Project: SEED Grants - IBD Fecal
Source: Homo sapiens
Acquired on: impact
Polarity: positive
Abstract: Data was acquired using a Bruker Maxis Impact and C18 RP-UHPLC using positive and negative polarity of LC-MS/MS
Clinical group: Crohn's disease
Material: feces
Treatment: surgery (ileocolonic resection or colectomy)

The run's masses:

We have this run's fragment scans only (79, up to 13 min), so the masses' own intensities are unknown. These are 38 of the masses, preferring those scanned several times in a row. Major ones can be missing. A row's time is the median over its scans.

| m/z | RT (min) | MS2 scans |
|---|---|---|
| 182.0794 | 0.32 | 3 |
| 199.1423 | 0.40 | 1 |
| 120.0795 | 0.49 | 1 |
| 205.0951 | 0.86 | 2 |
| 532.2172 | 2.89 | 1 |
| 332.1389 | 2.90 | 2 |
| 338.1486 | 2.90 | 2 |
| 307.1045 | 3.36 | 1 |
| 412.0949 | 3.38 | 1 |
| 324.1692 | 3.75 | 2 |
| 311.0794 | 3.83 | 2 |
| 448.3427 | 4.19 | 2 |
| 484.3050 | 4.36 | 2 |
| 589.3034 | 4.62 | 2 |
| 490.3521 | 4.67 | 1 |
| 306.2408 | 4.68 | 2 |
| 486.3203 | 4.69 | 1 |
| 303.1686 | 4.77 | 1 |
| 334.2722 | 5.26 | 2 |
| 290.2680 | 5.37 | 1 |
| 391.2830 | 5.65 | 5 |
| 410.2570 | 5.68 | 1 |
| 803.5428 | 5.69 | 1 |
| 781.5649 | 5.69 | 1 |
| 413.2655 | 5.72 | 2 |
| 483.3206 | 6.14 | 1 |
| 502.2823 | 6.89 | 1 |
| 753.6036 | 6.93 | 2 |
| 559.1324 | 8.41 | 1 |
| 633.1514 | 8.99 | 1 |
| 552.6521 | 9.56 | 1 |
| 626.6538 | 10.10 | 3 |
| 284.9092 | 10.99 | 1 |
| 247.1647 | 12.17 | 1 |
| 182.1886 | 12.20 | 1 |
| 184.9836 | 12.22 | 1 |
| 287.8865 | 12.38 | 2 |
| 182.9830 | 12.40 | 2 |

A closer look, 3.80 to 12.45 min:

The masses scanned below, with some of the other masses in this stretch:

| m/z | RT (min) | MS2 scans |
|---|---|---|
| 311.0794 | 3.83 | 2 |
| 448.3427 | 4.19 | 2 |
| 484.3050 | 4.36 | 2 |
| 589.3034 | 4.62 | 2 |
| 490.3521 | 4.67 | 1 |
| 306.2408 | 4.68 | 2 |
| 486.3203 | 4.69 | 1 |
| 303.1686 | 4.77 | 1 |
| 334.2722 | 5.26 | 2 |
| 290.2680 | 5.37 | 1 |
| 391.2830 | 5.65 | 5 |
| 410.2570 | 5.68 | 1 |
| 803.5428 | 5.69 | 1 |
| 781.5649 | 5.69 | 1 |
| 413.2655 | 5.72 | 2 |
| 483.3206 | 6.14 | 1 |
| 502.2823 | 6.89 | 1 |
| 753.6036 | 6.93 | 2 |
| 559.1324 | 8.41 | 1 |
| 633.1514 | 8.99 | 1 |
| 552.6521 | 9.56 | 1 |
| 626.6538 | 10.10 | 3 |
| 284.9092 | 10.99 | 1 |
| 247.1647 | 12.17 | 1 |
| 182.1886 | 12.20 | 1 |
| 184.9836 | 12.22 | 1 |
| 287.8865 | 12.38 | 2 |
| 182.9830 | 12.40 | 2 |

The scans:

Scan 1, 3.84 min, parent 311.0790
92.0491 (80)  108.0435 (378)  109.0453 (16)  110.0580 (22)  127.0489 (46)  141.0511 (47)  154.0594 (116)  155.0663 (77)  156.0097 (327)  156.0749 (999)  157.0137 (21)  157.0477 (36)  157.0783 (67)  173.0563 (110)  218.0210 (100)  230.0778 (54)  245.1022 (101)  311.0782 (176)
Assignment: [M+H]+ of C12H14N4O4S, probably Sulfadimethoxine, COc1cc(NS(=O)(=O)c2ccc(N)cc2)nc(OC)n1. Confidence 0.79. Class: Benzene and substituted derivatives.
Structure candidates for C12H14N4O4S [M+H]+, most likely first:
Sulfadimethoxine, COc1cc(NS(=O)(=O)c2ccc(N)cc2)nc(OC)n1, p=79%
sulphamoprine, COc1cc(OC)nc(NS(=O)(=O)c2ccc(N)cc2)n1, p=9%
Sulfadoxine, COc1ncnc(NS(=O)(=O)c2ccc(N)cc2)c1OC, p=5%
other, p=7%
Peaks:
92.0491: C6H6N+ (*c1ccc(N)cc1)
108.0435: C6H6NO+
127.0489: C5H7N2O2+ (loss of C7H8N2O2S)
154.0594: C6H8N3O2+ (*Nc1cc(OC)nc(OC)n1)
156.0097: C6H6NO2S+ (*S(=O)(=O)c1ccc(N)cc1)
156.0749: C6H10N3O2+ (*Nc1cc(OC)nc(OC)n1)
218.0210: C6H8N3O4S+ (*S(=O)(=O)Nc1cc(OC)nc(OC)n1)
245.1022: C12H13N4O2+ (loss of H2O2S)
311.0782: C12H15N4O4S+ (precursor)

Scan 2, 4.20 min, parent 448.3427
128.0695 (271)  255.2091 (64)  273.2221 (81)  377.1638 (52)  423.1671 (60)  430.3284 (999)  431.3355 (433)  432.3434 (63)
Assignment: Ion formula probably C27H46NO4+. Confidence 0.90. Class: Steroids and steroid derivatives. This scan alone may not settle the call.
Peaks:
128.0695: C6H10NO2+
255.2091: C19H27+ (loss of C8H19NO4)
430.3284: C27H44NO3+ (loss of H2O)

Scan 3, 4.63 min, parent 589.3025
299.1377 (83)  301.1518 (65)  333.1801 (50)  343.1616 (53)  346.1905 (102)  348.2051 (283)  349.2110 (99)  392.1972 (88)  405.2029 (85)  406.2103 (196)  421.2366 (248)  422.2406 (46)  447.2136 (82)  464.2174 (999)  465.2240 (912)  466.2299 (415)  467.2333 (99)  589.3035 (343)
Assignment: Likely formula C33H40N4O6 ([M+H]+, ion C33H41N4O6+). Confidence 0.87. Class: Tetrapyrroles and derivatives.
Structure candidates for C33H40N4O6 [M+H]+, most likely first:
CC=C1C(=CC2=NC(=Cc3[nH]c(CC4NC(=O)C(CC)=C4C)c(C)c3CCC(=O)O)C(CCC(=O)O)=C2C)NC(=O)C1C (in silico), p=13%
other, p=87%
Peaks:
301.1518: C17H21N2O3+
348.2051: C22H26N3O+
447.2136: C28H31O5+ (loss of C5H10N4O)
465.2240: C28H33O6+ (loss of C5H8N4)
589.3035: C33H41N4O6+ (precursor)

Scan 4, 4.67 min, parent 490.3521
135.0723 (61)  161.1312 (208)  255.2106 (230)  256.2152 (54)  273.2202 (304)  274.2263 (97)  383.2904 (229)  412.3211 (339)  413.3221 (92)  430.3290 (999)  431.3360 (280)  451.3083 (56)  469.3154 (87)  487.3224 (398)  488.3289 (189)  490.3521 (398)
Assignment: Likely formula C29H47NO5 ([M+H]+, ion C29H48NO5+). Confidence 0.89. Class: Steroids and steroid derivatives.
Structure candidates for C29H47NO5 [M+H]+, most likely first:
CC(=O)OC1CC(CO)CNC12OC1CC3C4CCC5CC(O)CCC5(C)C4CCC3(C)C1C2C (in silico), p=15%
CC(=O)OC1CCC2(C)C(CCC3C2CCC2(C)C3CC3OC4(NCC(CO)CC4O)C(C)C32)C1 (in silico), p=3%
other, p=82%
Peaks:
161.1312: C12H17+
255.2106: C19H27+
273.2202: C19H29O+
383.2904: C26H39O2+ (loss of C3H9NO3)
412.3211: C27H42NO2+ (loss of C2H6O3)
430.3290: C27H44NO3+ (loss of C2H4O2)
490.3521: C29H48NO5+ (precursor)

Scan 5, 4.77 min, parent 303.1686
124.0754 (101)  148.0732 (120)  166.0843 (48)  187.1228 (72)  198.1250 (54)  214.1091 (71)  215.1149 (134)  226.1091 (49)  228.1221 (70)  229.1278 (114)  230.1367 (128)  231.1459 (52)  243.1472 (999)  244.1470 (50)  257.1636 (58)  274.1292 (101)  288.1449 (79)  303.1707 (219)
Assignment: Tentatively CCC1=C(C)C(=O)NC1=Cc1[nH]c(C)c(CCC(=O)O)c1C or a related isomer (C17H22N2O3, [M+H]+). Confidence 0.51. Class: Tetrapyrroles and derivatives.
Structure candidates for C17H22N2O3 [M+H]+, most likely first:
CCC1=C(C)C(=O)NC1=Cc1[nH]c(C)c(CCC(=O)O)c1C, p=29%
CCC1=C(CC)C(=Cc2[nH]cc(CCC(=O)O)c2C)NC1=O, p=5%
CCC1=C(C)C(=O)NC1=Cc1cc(C)c(CCCC(=O)O)[nH]1, p=4%
other, p=62%
Peaks:
124.0754: C7H10NO+ (loss of C10H13NO2)
148.0732: C9H10NO+ (loss of C8H13NO2)
166.0843: C9H12NO2+ (loss of C8H11NO)
187.1228: C12H15N2+ (loss of C5H8O3)
198.1250: C14H16N+ (loss of C3H7NO3)
215.1149: C13H15N2O+ (loss of C4H8O2)
231.1459: C14H19N2O+ (loss of C3H4O2)
243.1472: C15H19N2O+ (loss of C2H4O2)
257.1636: C16H21N2O+ (loss of CH2O2)
303.1707: C17H23N2O3+ (precursor)

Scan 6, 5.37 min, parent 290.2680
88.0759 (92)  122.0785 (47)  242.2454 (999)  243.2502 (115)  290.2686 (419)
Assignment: Likely formula C16H35NO3 ([M+H]+, ion C16H36NO3+). Confidence 0.81. Class: Organonitrogen compounds.
Structure candidates for C16H35NO3 [M+H]+, most likely first:
N,N-bis(2-hydroxyethyl)dodecan-1-amine oxide, CCCCCCCCCCCC[N+]([O-])(CCO)CCO, p=46%
other, p=54%
Peaks:
88.0759: C4H10NO+
122.0785: C4H12NO3+ (loss of C12H24)
242.2454: C15H32NO+ (loss of CH4O2)
290.2686: C16H36NO3+ (precursor)

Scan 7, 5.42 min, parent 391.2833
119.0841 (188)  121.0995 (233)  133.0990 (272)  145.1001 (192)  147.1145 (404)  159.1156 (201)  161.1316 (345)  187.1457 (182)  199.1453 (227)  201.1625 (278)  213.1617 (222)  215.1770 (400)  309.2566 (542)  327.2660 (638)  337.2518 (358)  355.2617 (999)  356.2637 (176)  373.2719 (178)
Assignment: Putatively 12-Ketolithocholic acid (C24H38O4, [M+H]+): CC(CCC(=O)O)C1CCC2C3CCC4CC(O)CCC4(C)C3CC(=O)C12C.
Peaks:
119.0841: C9H11+
121.0995: C9H13+
133.0990: C10H13+
145.1001: C11H13+
147.1145: C11H15+
159.1156: C12H15+
161.1316: C12H17+
187.1457: C14H19+
199.1453: C15H19+ (loss of C9H20O4)
201.1625: C15H21+ (loss of C9H18O4)
213.1617: C16H21+ (loss of C8H18O4)
215.1770: C16H23+ (loss of C8H16O4)
309.2566: C23H33+
327.2660: C23H35O+ (loss of CH2O2 + H2O)
337.2518: C24H33O+ (loss of 3 H2O)
355.2617: C24H35O2+ (loss of 2 H2O)
373.2719: C24H37O3+ (loss of H2O)

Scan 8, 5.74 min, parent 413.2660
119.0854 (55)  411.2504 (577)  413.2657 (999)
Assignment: This mass peaks at the same time as that of scan 7, and the two masses fit one molecule, C24H38O4, as [M+H]+ there and [M+Na]+ here. The ion is then C24H38NaO4+.

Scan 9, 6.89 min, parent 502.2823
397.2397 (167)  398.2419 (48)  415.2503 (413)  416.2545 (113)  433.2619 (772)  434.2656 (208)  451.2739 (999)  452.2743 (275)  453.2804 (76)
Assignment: Candidate ion formulas, none certain: C25H44NO7S+, score 0.17.

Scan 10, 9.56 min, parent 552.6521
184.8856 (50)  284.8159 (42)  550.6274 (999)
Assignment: Reads as inorganic or metal-containing ion. This scan alone may not settle the call. Confidence 0.77.

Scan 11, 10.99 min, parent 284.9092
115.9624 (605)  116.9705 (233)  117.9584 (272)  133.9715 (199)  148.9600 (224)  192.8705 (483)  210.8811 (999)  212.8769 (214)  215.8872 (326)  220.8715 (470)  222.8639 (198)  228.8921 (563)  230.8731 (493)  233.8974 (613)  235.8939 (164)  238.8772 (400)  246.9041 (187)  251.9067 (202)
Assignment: Reads as inorganic or metal-containing ion. Confidence 0.80.

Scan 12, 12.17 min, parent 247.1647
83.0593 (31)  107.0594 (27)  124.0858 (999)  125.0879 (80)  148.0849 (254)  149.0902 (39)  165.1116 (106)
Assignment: Ion formula probably C12H19N6+. Confidence 0.74.
Peaks:
124.0858: C6H10N3+ (loss of C6H9N3)
148.0849: C8H10N3+ (loss of C4H9N3)
165.1116: C8H13N4+ (loss of C4H6N2)

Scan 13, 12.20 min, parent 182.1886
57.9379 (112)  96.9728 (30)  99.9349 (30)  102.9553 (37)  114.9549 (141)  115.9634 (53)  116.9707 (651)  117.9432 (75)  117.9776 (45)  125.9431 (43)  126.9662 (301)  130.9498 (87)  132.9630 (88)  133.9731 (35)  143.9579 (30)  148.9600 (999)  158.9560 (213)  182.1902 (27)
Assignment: Reads as inorganic or metal-containing ion. This scan alone may not settle the call. Confidence 0.65.

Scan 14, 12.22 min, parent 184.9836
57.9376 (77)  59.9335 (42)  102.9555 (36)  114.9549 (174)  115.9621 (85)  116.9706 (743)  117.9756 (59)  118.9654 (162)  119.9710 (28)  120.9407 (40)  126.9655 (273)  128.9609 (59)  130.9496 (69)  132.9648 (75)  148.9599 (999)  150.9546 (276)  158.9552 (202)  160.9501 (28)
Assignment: Reads as inorganic or metal-containing ion. Confidence 0.80.

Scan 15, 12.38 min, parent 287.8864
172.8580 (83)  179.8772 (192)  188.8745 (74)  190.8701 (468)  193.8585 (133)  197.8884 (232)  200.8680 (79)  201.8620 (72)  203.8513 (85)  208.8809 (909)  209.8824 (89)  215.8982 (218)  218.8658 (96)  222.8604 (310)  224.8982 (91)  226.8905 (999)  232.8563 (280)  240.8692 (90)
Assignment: Reads as inorganic or metal-containing ion. Confidence 0.80.

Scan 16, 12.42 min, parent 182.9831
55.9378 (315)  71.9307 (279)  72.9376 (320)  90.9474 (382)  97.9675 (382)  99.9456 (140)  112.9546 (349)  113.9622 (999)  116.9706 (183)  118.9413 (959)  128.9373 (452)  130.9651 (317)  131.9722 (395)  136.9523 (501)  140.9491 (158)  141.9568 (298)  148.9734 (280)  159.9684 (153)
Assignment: Reads as inorganic or metal-containing ion. Confidence 0.80.

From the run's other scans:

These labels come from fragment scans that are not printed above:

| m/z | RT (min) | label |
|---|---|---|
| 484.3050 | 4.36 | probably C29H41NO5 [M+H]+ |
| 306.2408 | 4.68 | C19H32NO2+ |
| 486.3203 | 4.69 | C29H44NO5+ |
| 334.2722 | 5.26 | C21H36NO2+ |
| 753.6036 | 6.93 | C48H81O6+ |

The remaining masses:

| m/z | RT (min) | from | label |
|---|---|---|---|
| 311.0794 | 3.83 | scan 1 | likely Sulfadimethoxine, C12H14N4O4S [M+H]+, often an added standard |
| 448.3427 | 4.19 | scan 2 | tentatively C27H46NO4+ |
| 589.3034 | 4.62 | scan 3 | probably C33H40N4O6 [M+H]+ |
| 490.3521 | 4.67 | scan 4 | probably C29H47NO5 [M+H]+ |
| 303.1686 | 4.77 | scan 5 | tentatively CCC1=C(C)C(=O)NC1=Cc1[nH]c(C)c(CCC(=O)O)c1C or an isomer, C17H22N2O3 [M+H]+ |
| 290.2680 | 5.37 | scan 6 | probably C16H35NO3 [M+H]+ |
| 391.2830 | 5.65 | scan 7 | putatively 12-Ketolithocholic acid, C24H38O4 [M+H]+ |
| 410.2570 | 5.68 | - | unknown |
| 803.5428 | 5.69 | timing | probably [2M+Na]+ of the molecule that gives 391.2830 (putatively 12-Ketolithocholic acid) |
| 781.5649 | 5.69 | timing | probably [2M+H]+ of the molecule that gives 391.2830 (putatively 12-Ketolithocholic acid) |
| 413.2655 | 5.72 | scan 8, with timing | probably [M+Na]+ of the molecule that gives 391.2830 (putatively 12-Ketolithocholic acid) |
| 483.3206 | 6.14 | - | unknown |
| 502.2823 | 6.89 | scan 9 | unknown |
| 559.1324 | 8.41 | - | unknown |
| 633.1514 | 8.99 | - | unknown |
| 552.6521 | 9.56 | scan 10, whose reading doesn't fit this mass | unknown |
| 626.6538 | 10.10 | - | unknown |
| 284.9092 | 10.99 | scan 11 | probably an inorganic or metal-containing ion |
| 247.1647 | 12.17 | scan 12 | tentatively C12H19N6+ |
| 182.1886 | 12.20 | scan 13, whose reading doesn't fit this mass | unknown |
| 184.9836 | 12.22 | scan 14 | probably an inorganic or metal-containing ion |
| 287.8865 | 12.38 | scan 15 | probably an inorganic or metal-containing ion |
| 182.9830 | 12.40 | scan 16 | probably an inorganic or metal-containing ion |

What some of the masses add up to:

- At 5.65 min, 4 masses probably come from one molecule, putatively 12-Ketolithocholic acid (C24H38O4): 391.2830 [M+H]+, 413.2655 [M+Na]+, 781.5649 [2M+H]+ and 803.5428 [2M+Na]+.